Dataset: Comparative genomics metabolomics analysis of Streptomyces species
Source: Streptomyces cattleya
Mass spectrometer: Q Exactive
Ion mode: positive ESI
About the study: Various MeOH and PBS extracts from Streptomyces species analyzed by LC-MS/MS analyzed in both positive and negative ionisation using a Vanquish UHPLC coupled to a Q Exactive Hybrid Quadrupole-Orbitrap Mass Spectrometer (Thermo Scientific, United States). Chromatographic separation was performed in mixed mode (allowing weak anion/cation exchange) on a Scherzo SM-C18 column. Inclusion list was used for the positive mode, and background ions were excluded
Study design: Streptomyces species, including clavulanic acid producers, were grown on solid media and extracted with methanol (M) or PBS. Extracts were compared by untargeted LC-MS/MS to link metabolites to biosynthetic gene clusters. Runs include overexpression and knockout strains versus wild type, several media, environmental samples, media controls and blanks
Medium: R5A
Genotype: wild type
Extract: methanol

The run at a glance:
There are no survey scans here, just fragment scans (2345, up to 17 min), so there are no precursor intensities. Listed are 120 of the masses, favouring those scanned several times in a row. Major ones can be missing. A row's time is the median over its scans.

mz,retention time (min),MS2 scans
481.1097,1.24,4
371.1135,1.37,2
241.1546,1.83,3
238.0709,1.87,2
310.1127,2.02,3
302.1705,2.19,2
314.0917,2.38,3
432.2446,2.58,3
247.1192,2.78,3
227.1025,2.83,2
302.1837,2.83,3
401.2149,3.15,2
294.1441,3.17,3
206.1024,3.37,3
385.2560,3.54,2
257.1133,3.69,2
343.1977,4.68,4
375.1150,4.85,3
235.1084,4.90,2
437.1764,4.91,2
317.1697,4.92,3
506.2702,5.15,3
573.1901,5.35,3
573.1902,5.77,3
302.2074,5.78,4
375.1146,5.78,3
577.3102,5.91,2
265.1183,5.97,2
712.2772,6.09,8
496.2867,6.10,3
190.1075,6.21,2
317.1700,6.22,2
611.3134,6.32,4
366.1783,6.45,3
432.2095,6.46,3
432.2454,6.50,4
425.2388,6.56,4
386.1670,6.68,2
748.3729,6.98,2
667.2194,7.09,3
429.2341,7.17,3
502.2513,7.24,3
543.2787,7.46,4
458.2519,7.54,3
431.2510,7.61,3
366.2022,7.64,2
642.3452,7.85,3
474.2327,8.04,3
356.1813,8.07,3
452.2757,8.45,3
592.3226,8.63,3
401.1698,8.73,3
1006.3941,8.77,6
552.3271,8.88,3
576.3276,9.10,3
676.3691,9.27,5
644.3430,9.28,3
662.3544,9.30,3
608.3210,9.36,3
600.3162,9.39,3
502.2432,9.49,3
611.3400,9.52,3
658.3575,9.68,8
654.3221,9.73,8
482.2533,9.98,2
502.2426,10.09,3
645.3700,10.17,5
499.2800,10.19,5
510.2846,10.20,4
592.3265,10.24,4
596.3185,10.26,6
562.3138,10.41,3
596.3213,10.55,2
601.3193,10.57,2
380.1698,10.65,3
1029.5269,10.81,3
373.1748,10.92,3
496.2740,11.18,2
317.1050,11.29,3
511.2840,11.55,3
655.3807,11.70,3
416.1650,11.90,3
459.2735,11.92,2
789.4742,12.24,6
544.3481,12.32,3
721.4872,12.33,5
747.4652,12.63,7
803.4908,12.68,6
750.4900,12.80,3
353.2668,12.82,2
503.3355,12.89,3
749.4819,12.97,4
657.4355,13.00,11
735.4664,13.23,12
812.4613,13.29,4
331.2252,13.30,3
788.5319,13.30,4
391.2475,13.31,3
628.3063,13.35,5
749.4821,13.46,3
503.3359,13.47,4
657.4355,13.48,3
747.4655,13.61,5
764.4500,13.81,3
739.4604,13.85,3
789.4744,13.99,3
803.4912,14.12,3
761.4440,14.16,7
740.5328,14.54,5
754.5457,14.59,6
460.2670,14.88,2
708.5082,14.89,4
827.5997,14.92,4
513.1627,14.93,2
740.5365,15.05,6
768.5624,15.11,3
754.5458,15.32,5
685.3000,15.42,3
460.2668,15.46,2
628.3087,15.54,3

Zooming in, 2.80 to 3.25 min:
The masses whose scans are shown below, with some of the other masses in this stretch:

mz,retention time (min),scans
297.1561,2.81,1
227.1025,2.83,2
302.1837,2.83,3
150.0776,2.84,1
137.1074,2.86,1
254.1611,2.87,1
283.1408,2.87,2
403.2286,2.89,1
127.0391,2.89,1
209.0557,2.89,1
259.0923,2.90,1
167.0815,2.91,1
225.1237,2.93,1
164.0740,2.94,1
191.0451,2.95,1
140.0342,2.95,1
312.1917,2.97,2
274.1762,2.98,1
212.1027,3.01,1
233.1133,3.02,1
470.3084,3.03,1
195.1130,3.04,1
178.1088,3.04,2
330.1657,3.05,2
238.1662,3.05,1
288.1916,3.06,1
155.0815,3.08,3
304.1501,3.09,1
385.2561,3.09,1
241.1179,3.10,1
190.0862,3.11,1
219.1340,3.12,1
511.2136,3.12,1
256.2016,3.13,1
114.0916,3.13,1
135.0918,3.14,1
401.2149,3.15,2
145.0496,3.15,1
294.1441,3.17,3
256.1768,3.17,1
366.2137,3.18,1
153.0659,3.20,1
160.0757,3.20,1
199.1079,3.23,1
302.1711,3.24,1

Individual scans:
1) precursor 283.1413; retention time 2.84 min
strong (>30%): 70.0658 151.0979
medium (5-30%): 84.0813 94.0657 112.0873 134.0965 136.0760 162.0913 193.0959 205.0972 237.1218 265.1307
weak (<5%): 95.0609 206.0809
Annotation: Losses from the precursor: H2O to 265.1307. Low-mass fragments fit 162.0913 C10H12NO+, 151.0979 C7H11N4+, 136.0760 C8H10NO+, 134.0965 C9H12N+, 112.0873 C5H10N3+, 94.0657 C6H8N+, 84.0813 C5H10N+. Formula: undetermined. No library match.

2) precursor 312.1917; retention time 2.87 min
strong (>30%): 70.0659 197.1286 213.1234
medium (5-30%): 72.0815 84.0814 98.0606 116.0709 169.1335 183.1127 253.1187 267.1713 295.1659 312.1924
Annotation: [M+H]+, C15H25N3O4, CC(C)C(N)C(=O)N1CCCC1C(=O)N1CCCC1C(=O)O, Val-pro-pro [level 2].
Peaks: 312.1924 C15H26N3O4+ (precursor); 213.1234 C10H17N2O3+ from *N1CCCC1C(=O)N1CCCC1C(=O)O; 197.1286 C10H17N2O2+ from *C(=O)C1CCCN1C(=O)C(N)C(C)C; 169.1335 C9H17N2O+ from *C1CCCN1C(=O)C(N)C(C)C; 116.0709 C5H10NO2+ from *N1CCCC1C(=O)O; 72.0815 C4H10N+ valine immonium; 70.0659 C4H8N+ pyrrolinium (proline/pyrrolidine immonium)

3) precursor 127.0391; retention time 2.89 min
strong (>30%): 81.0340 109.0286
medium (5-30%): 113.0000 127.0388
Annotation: Ion formula C6H7O3+; adduct and structure open. Confidence 1.00.
Peaks: 127.0388 C6H7O3+ (precursor); 109.0286 C6H5O2+ loss of H2O; 81.0340 C5H5O+ loss of CH2O2

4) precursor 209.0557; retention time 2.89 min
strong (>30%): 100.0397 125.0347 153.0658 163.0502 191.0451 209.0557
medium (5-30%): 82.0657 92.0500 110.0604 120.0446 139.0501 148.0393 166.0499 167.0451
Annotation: Ion formula C9H9N2O4+; adduct and structure open. Confidence 0.97.
Peaks: 209.0557 C9H9N2O4+ (precursor); 191.0451 C9H7N2O3+ loss of H2O; 167.0451 C7H7N2O3+ loss of C2H2O; 166.0499 C8H8NO3+ loss of HNCO; 163.0502 C8H7N2O2+ loss of CH2O2; 153.0658 C7H9N2O2+ loss of C2O2; 148.0393 C8H6NO2+ loss of CH3NO2; 139.0501 C6H7N2O2+ loss of C3H2O2; 125.0347 C5H5N2O2+ loss of C4H4O2; 120.0446 C7H6NO+ loss of C2H3NO3; 110.0604 C6H8NO+ loss of C3HNO3; 100.0397 C4H6NO2+; 92.0500 C6H6N+

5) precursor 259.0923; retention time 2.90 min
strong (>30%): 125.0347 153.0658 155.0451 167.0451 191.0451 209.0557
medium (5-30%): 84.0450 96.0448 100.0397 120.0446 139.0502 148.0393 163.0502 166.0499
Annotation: Ion C10H15N2O6+, likely [M+H]+ of C10H14N2O6; structure open. Confidence 1.00.
Peaks: 209.0557 C9H9N2O4+; 191.0451 C9H7N2O3+; 167.0451 C7H7N2O3+ loss of C3H8O3; 166.0499 C8H8NO3+ loss of C2H7NO3; 163.0502 C8H7N2O2+; 155.0451 C6H7N2O3+; 153.0658 C7H9N2O2+; 148.0393 C8H6NO2+; 139.0502 C6H7N2O2+; 125.0347 C5H5N2O2+; 120.0446 C7H6NO+; 100.0397 C4H6NO2+; 96.0448 C5H6NO+; 84.0450 C4H6NO+

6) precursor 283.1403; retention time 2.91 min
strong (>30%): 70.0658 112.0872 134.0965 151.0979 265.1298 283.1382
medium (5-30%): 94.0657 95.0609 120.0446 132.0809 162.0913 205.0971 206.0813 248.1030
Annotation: Losses from the precursor: H2O to 265.1298, H2O + NH3 to 248.1030, C5H8O4 to 151.0979. Low-mass fragments fit 162.0913 C10H12NO+, 151.0979 C7H11N4+, 134.0965 C9H12N+, 132.0809 C9H10N+, 112.0872 C5H10N3+, 95.0609 C5H7N2+, 94.0657 C6H8N+. Formula: undetermined. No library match.

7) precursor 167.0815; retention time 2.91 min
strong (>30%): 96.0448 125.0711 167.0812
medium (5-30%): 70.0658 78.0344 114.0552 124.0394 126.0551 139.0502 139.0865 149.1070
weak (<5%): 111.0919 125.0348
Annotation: Ion formula C8H11N2O2+; adduct and structure open. Confidence 0.99.
Peaks: 167.0812 C8H11N2O2+ (precursor); 139.0865 C7H11N2O+ loss of CO; 139.0502 C6H7N2O2+ loss of C2H4; 126.0551 C6H8NO2+ loss of C2H3N; 125.0711 C6H9N2O+ loss of C2H2O; 125.0348 C5H5N2O2+ loss of C3H6; 124.0394 C6H6NO2+ loss of C2H5N; 114.0552 C5H8NO2+ loss of C3H3N; 111.0919 C6H11N2+ loss of C2O2; 96.0448 C5H6NO+ loss of C3H5NO; 78.0344 C5H4N+ loss of C3H7NO2; 70.0658 C4H8N+ loss of C4H3NO2

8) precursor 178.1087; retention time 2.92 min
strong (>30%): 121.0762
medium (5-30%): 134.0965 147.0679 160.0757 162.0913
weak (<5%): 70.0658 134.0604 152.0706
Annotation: Ion C8H12N5+, likely [M+H]+ of C8H11N5; structure open. Confidence 0.96.
Peaks: 121.0762 C7H9N2+ loss of CH3N3; 70.0658 C4H8N+

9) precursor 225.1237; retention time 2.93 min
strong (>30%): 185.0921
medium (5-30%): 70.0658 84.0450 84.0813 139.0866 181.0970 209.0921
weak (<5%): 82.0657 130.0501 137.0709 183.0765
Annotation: Best ion formula, uncertain: C11H17N2O3+. Another ion of the same compound would help confirm this. Confidence 0.62.
Peaks: 209.0921 C10H13N2O3+ loss of CH4; 185.0921 C8H13N2O3+ loss of C3H4; 183.0765 C8H11N2O3+ loss of C3H6; 181.0970 C9H13N2O2+ loss of C2H4O; 139.0866 C7H11N2O+ loss of C4H6O2; 137.0709 C7H9N2O+ loss of C4H8O2; 130.0501 C5H8NO3+ loss of C6H9N; 84.0813 C5H10N+; 84.0450 C4H6NO+; 82.0657 C5H8N+; 70.0658 C4H8N+

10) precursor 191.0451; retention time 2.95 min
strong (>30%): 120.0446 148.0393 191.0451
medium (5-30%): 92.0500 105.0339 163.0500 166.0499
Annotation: Ion formula C9H7N2O3+; adduct and structure open. Confidence 1.00.
Peaks: 191.0451 C9H7N2O3+ (precursor); 163.0500 C8H7N2O2+ loss of CO; 148.0393 C8H6NO2+ loss of HNCO; 120.0446 C7H6NO+ loss of C2HNO2; 105.0339 C7H5O+ loss of C2H2N2O2; 92.0500 C6H6N+ loss of C3HNO3

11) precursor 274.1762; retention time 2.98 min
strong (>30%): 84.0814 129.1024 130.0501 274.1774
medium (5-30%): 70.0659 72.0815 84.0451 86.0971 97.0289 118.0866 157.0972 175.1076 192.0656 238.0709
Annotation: Ion C12H24N3O4+, likely [M+H]+ of C12H23N3O4; structure open. Confidence 0.93. Likely class: Carboxylic acids and derivatives.
Peaks: 274.1774 C12H24N3O4+ (precursor); 175.1076 C7H15N2O3+ loss of C5H9NO; 157.0972 C7H13N2O2+; 130.0501 C5H8NO3+; 129.1024 C6H13N2O+; 118.0866 C5H12NO2+; 97.0289 C5H5O2+; 86.0971 C5H12N+; 84.0814 C5H10N+; 84.0451 C4H6NO+; 72.0815 C4H10N+; 70.0659 C4H8N+

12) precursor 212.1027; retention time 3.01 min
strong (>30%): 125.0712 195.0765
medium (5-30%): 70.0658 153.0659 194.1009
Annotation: Ion C9H14N3O3+, likely [M+H]+ of C9H13N3O3; structure open. Confidence 0.97. Likely class: Carboxylic acids and derivatives.
Peaks: 195.0765 C9H11N2O3+ loss of NH3; 153.0659 C7H9N2O2+ loss of C2H5NO; 125.0712 C6H9N2O+ loss of C3H5NO2; 70.0658 C4H8N+
Candidates for C9H13N3O3 [M+H]+, with the chance of each: 12% NC(=O)CC1NC(=O)C2CCCN2C1=O (in silico); 88% none of these

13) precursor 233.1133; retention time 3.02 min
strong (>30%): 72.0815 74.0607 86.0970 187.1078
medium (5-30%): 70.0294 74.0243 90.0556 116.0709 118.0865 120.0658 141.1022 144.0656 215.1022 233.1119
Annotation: Ion C9H17N2O5+, likely [M+H]+ of C9H16N2O5; structure open. Confidence 0.97.
Peaks: 233.1119 C9H17N2O5+ (precursor); 215.1022 C9H15N2O4+ loss of H2O; 187.1078 C8H15N2O3+ loss of CH2O2; 144.0656 C6H10NO3+ loss of C3H7NO2; 141.1022 C7H13N2O+ loss of C2H4O4; 120.0658 C4H10NO3+; 118.0865 C5H12NO2+; 116.0709 C5H10NO2+; 90.0556 C3H8NO2+; 86.0970 C5H12N+; 74.0607 C3H8NO+; 74.0243 C2H4NO2+; 72.0815 C4H10N+; 70.0294 C3H4NO+

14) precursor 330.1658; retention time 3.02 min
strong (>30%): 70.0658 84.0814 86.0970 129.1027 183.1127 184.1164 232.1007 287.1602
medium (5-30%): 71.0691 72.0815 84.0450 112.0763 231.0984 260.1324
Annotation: Best ion formula, uncertain: C14H24N3O6+. Another ion of the same compound would help confirm this. Confidence 0.61.
Peaks: 287.1602 C13H23N2O5+ loss of HNCO; 231.0984 C9H15N2O5+ loss of C5H9NO; 183.1127 C9H15N2O2+; 129.1027 C6H13N2O+; 112.0763 C6H10NO+; 86.0970 C5H12N+; 84.0814 C5H10N+; 84.0450 C4H6NO+; 72.0815 C4H10N+; 70.0658 C4H8N+

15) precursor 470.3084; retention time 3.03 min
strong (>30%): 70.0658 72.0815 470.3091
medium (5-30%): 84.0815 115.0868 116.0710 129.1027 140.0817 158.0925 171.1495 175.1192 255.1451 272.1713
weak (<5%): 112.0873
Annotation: Best ion formula, uncertain: C21H40N7O5+. Confidence 0.67.
Peaks: 470.3091 C21H40N7O5+ (precursor); 272.1713 C11H22N5O3+; 255.1451 C11H19N4O3+; 175.1192 C6H15N4O2+; 171.1495 C9H19N2O+; 158.0925 C6H12N3O2+; 140.0817 C6H10N3O+; 129.1027 C6H13N2O+; 116.0710 C5H10NO2+; 115.0868 C5H11N2O+; 112.0873 C5H10N3+; 84.0815 C5H10N+; 72.0815 C4H10N+; 70.0658 C4H8N+
Candidates for C21H39N7O5 [M+H]+, with the chance of each: 8% CC(C)C(N)C(=O)NC(C(=O)N1CCCC1C(=O)NC(CCCNC(=N)N)C(=O)O)C(C)C (in silico); 5% CC(C)C(N)C(=O)NC(C(=O)NC(CCCNC(=N)N)C(=O)N1CCCC1C(=O)O)C(C)C (in silico); 87% none of these

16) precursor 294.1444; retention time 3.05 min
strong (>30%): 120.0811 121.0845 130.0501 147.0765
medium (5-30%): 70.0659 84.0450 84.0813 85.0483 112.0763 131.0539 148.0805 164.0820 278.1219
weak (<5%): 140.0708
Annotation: Tentatively Phe-Gln, NC(=O)CCC(NC(=O)C(N)Cc1ccccc1)C(=O)O or a related isomer (C14H19N3O4, [M+H]+). Confidence 0.68.
Peaks: 164.0820 C8H10N3O+; 147.0765 C5H11N2O3+; 140.0708 C7H10NO2+; 130.0501 C5H8NO3+; 120.0811 C8H10N+; 112.0763 C6H10NO+; 84.0813 C5H10N+; 84.0450 C4H6NO+; 70.0659 C4H8N+

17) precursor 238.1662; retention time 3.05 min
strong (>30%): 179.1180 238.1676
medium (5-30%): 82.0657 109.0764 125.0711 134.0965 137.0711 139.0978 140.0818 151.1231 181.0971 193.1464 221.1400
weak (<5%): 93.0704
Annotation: Ion C11H20N5O+, likely [M+H]+ of C11H19N5O; structure open. Confidence 0.83.
Peaks: 238.1676 C11H20N5O+ (precursor); 179.1180 C10H15N2O+ loss of CH5N3; 151.1231 C9H15N2+ loss of C2H5N3O; 140.0818 C6H10N3O+ loss of C5H10N2; 139.0978 C6H11N4+ loss of C5H9NO; 137.0711 C7H9N2O+; 134.0965 C9H12N+; 125.0711 C6H9N2O+; 109.0764 C6H9N2+; 93.0704 C7H9+; 82.0657 C5H8N+

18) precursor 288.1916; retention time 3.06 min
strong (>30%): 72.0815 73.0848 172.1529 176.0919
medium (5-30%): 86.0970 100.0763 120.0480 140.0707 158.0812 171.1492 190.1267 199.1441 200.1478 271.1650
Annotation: Ion C13H26N3O4+, likely [M+H]+ of C13H25N3O4; structure open. A better scan would help confirm this. Confidence 0.91.
Peaks: 271.1650 C13H23N2O4+ loss of NH3; 199.1441 C10H19N2O2+ loss of C3H7NO2; 176.0919 C7H14NO4+; 171.1492 C9H19N2O+; 158.0812 C7H12NO3+; 140.0707 C7H10NO2+; 100.0763 C5H10NO+; 86.0970 C5H12N+; 72.0815 C4H10N+
Candidates for C13H25N3O4 [M+H]+, with the chance of each: 24% Val-Val-Ala, CC(NC(=O)C(NC(=O)C(N)C(C)C)C(C)C)C(=O)O; 6% Val-Ala-Val, CC(NC(=O)C(N)C(C)C)C(=O)NC(C(=O)O)C(C)C; 70% none of these

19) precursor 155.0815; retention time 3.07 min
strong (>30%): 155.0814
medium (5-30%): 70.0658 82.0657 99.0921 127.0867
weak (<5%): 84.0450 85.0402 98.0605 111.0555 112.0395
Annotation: [M+H]+ of C7H10N2O2: Cyclo-prolylglycine, O=C1NCC(=O)N2CCCC12, or an isomer much like it. Confidence 0.90.
Peaks: 155.0814 C7H11N2O2+ (precursor); 127.0867 C6H11N2O+ loss of CO; 112.0395 C5H6NO2+ loss of C2H5N; 111.0555 C5H7N2O+ loss of C2H4O; 99.0921 C5H11N2+ loss of C2O2; 98.0605 C5H8NO+ loss of C2H3NO; 85.0402 C3H5N2O+ loss of C4H6O; 84.0450 C4H6NO+ loss of C3H5NO; 82.0657 C5H8N+ loss of C2H3NO2; 70.0658 C4H8N+ loss of C3H3NO2

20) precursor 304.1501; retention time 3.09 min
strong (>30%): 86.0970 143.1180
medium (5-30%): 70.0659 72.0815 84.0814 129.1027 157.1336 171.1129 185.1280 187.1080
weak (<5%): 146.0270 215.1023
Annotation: Ion C12H22N3O6+, likely [M+H]+ of C12H21N3O6; structure open. Confidence 0.96.
Peaks: 215.1023 C9H15N2O4+ loss of C3H7NO2; 187.1080 C8H15N2O3+; 185.1280 C9H17N2O2+; 171.1129 C8H15N2O2+; 157.1336 C8H17N2O+; 143.1180 C7H15N2O+; 129.1027 C6H13N2O+; 86.0970 C5H12N+; 84.0814 C5H10N+; 72.0815 C4H10N+; 70.0659 C4H8N+
Candidates for C12H21N3O6 [M+H]+, with the chance of each: 10% Gly-Ile-Asp, CCC(C)C(NC(=O)CN)C(=O)NC(CC(=O)O)C(=O)O; 6% Gly-Leu-Asp, CC(C)CC(NC(=O)CN)C(=O)NC(CC(=O)O)C(=O)O; 84% none of these

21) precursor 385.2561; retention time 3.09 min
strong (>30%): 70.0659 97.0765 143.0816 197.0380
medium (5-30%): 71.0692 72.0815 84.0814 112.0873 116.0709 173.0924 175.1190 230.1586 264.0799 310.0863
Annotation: [M+H]+ of C17H32N6O4; probably Ile-Pro-Arg, CCC(C)C(N)C(=O)N1CCCC1C(=O)NC(CCCN=C(N)N)C(=O)O or a near isomer. A better scan would help confirm this. Confidence 0.73.
Peaks: 175.1190 C6H15N4O2+; 173.0924 C7H13N2O3+; 143.0816 C6H11N2O2+; 116.0709 C5H10NO2+; 112.0873 C5H10N3+; 97.0765 C5H9N2+; 84.0814 C5H10N+; 72.0815 C4H10N+; 70.0659 C4H8N+

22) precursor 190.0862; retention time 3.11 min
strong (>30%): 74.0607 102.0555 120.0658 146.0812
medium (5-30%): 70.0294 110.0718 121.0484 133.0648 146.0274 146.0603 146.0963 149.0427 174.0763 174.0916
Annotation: Ion C11H12NO2+, likely [M+H]+ of C11H11NO2; structure open. Confidence 0.83.
Peaks: 146.0963 C10H12N+ loss of CO2; 146.0603 C9H8NO+ loss of C2H4O; 133.0648 C9H9O+ loss of C2H3NO; 102.0555 C4H8NO2+ loss of C7H4; 74.0607 C3H8NO+; 70.0294 C3H4NO+

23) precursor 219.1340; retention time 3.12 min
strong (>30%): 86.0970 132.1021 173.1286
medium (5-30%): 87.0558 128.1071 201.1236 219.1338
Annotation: Ion C9H19N2O4+, likely [M+H]+ of C9H18N2O4; structure open. Confidence 0.97. Likely class: Carboxylic acids and derivatives.
Peaks: 219.1338 C9H19N2O4+ (precursor); 201.1236 C9H17N2O3+ loss of H2O; 173.1286 C8H17N2O2+ loss of CH2O2; 132.1021 C6H14NO2+ loss of C3H5NO2; 128.1071 C7H14NO+ loss of C2H5NO3; 87.0558 C3H7N2O+; 86.0970 C5H12N+

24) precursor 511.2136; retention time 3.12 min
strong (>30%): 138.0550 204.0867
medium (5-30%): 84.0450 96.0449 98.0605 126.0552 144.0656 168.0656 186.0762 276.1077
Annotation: Ion formula C20H35N2O13+; adduct and structure open. Confidence 1.00. Likely class: Organooxygen compounds.
Peaks: 276.1077 C11H18NO7+; 204.0867 C8H14NO5+; 186.0762 C8H12NO4+; 168.0656 C8H10NO3+; 144.0656 C6H10NO3+; 138.0550 C7H8NO2+; 126.0552 C6H8NO2+; 98.0605 C5H8NO+; 96.0449 C5H6NO+; 84.0450 C4H6NO+

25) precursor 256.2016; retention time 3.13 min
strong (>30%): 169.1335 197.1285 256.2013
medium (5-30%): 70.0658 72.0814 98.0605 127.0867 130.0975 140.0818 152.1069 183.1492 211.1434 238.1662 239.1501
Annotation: Losses from the precursor: C2H7N to 211.1434, C3H9N to 197.1285. Low-mass fragments fit 169.1335 C9H17N2O+, 152.1069 C9H14NO+, 140.0818 C6H10N3O+, 130.0975 C5H12N3O+, 127.0867 C6H11N2O+, 98.0605 C5H8NO+. Candidate ion formulas, none certain: C13H26N3O2+, score 0.26. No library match.

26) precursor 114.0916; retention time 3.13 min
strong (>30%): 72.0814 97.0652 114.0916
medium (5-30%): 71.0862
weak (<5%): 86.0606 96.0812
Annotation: Ion C6H12NO+, likely [M+H]+ of C6H11NO; structure open. Confidence 0.83.
Peaks: 114.0916 C6H12NO+ (precursor); 97.0652 C6H9O+ loss of NH3; 96.0812 C6H10N+ loss of H2O; 86.0606 C4H8NO+ loss of C2H4; 72.0814 C4H10N+ loss of C2H2O; 71.0862 C5H11+ loss of HNCO

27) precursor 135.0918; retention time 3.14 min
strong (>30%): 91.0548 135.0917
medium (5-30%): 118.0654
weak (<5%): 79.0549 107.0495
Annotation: Best ion formula, uncertain: C8H11N2+. This spectrum alone may not be enough to confirm it. Confidence 0.84.
Peaks: 135.0917 C8H11N2+ (precursor); 118.0654 C8H8N+ loss of NH3; 91.0548 C7H7+ loss of CH4N2; 79.0549 C6H7+ loss of C2H4N2

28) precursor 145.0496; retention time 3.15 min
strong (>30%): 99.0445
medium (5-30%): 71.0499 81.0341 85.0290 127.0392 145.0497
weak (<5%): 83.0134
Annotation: Ion formula C6H9O4+; adduct and structure open. Confidence 1.00.
Peaks: 145.0497 C6H9O4+ (precursor); 127.0392 C6H7O3+ loss of H2O; 99.0445 C5H7O2+ loss of CH2O2; 85.0290 C4H5O2+ loss of C2H4O2; 83.0134 C4H3O2+ loss of C2H6O2; 81.0341 C5H5O+ loss of CH2O2 + H2O; 71.0499 C4H7O+ loss of C2H2O3

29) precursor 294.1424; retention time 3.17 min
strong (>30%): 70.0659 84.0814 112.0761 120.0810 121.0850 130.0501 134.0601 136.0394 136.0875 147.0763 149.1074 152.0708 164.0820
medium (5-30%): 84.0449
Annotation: Best ion formula, uncertain: C12H21N3NaO4+. Another ion of the same compound would help confirm this. Confidence 0.86.
Peaks: 164.0820 C8H10N3O+; 152.0708 C8H10NO2+; 149.1074 C9H13N2+; 147.0763 C5H11N2O3+; 136.0875 C7H10N3+; 136.0394 C7H6NO2+; 134.0601 C8H8NO+; 130.0501 C5H8NO3+; 120.0810 C8H10N+; 112.0761 C6H10NO+; 84.0814 C5H10N+; 84.0449 C4H6NO+; 70.0659 C4H8N+

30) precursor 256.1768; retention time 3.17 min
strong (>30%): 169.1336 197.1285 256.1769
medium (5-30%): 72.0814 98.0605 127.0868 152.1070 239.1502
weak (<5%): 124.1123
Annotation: Ion C11H22N5O2+, likely [M+H]+ of C11H21N5O2; structure open. Confidence 0.98. Likely class: Carboxylic acids and derivatives.
Peaks: 256.1769 C11H22N5O2+ (precursor); 239.1502 C11H19N4O2+ loss of NH3; 197.1285 C10H17N2O2+ loss of CH5N3; 169.1336 C9H17N2O+ loss of C2H5N3O; 152.1070 C9H14NO+; 127.0868 C6H11N2O+; 124.1123 C8H14N+; 98.0605 C5H8NO+; 72.0814 C4H10N+
Candidates for C11H21N5O2 [M+H]+, with the chance of each: 20% CC(C)C1NC(=O)C(CCCNC(=N)N)NC1=O (in silico); 80% none of these

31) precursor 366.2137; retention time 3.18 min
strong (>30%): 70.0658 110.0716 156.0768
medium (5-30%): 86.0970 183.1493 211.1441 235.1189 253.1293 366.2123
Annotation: Ion C17H28N5O4+, likely [M+H]+ of C17H27N5O4; structure open. Confidence 1.00.
Peaks: 366.2123 C17H28N5O4+ (precursor); 253.1293 C11H17N4O3+; 235.1189 C11H15N4O2+; 211.1441 C11H19N2O2+; 183.1493 C10H19N2O+; 156.0768 C6H10N3O2+; 110.0716 C5H8N3+; 86.0970 C5H12N+; 70.0658 C4H8N+
Candidates for C17H27N5O4 [M+H]+, with the chance of each: 49% CC(C)CC(N)C(=O)N1CCCC1C(=O)NC(Cc1cnc[nH]1)C(=O)O; 6% CCC(C)C(N)C(=O)N1CCCC1C(=O)NC(Cc1cnc[nH]1)C(=O)O; 45% none of these

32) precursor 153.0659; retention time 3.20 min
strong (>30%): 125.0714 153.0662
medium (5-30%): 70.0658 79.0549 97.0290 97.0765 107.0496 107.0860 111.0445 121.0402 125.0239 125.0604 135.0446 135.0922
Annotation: Ion formula C7H9N2O2+; adduct and structure open. Confidence 0.98.
Peaks: 153.0662 C7H9N2O2+ (precursor); 125.0714 C6H9N2O+ loss of CO; 121.0402 C6H5N2O+ loss of CH4O; 111.0445 C6H7O2+ loss of CH2N2; 97.0765 C5H9N2+ loss of C2O2; 97.0290 C5H5O2+ loss of C2H4N2; 79.0549 C6H7+ loss of CH2N2O2; 70.0658 C4H8N+ loss of C3HNO2

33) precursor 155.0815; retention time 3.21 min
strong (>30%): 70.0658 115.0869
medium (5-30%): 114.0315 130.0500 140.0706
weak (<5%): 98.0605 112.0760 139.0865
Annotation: Ion formula C7H11N2O2+; adduct and structure open. Confidence 0.99.
Peaks: 112.0760 C6H10NO+ loss of HNCO; 98.0605 C5H8NO+ loss of C2H3NO; 70.0658 C4H8N+ loss of C3H3NO2

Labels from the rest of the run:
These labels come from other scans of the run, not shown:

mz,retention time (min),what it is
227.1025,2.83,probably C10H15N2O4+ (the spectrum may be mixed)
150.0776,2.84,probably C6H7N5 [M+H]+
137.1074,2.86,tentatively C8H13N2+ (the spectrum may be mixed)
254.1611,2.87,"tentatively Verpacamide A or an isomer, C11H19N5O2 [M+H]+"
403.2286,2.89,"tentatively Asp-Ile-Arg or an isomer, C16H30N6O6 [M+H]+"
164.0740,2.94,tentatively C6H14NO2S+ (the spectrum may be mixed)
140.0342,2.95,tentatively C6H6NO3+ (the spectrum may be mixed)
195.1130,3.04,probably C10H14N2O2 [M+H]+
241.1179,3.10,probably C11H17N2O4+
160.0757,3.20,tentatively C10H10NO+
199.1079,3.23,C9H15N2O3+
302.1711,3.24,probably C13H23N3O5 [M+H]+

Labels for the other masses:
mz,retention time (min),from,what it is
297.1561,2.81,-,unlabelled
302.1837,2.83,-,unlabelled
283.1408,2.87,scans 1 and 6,unlabelled
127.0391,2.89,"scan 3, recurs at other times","C6H7O3+ (perhaps background, or a peak's tail)"
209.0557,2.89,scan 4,C9H9N2O4+
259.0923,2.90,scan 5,probably C10H14N2O6 [M+H]+
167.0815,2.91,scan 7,C8H11N2O2+
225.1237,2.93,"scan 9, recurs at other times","tentatively C11H17N2O3+ (perhaps background, or a peak's tail)"
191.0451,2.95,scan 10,C9H7N2O3+
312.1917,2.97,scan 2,"putatively Val-pro-pro, C15H25N3O4 [M+H]+"
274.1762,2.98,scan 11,probably C12H23N3O4 [M+H]+
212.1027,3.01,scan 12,probably C9H13N3O3 [M+H]+
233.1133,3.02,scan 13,probably C9H16N2O5 [M+H]+
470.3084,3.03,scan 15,tentatively C21H40N7O5+
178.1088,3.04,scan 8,probably C8H11N5 [M+H]+
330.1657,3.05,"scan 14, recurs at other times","tentatively C14H24N3O6+ (perhaps background, or a peak's tail)"
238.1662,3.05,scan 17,probably C11H19N5O [M+H]+
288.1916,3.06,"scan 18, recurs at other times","probably C13H25N3O4 [M+H]+ (perhaps background, or a peak's tail)"
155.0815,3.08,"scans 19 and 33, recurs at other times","Cyclo-prolylglycine or an isomer, C7H10N2O2 [M+H]+ (perhaps background, or a peak's tail)"
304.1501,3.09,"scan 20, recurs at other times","probably C12H21N3O6 [M+H]+ (perhaps background, or a peak's tail)"
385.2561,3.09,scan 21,"likely Ile-Pro-Arg or an isomer, C17H32N6O4 [M+H]+"
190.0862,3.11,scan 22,probably C11H11NO2 [M+H]+
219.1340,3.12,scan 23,probably C9H18N2O4 [M+H]+
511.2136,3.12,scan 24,C20H35N2O13+
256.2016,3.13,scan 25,unlabelled
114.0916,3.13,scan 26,probably C6H11NO [M+H]+
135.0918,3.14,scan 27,tentatively C8H11N2+
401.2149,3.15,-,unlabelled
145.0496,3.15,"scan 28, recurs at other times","C6H9O4+ (perhaps background, or a peak's tail)"
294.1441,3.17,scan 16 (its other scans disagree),"tentatively Phe-Gln or an isomer, C14H19N3O4 [M+H]+"
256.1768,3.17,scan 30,probably C11H21N5O2 [M+H]+
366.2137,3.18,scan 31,probably C17H27N5O4 [M+H]+
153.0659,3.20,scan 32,C7H9N2O2+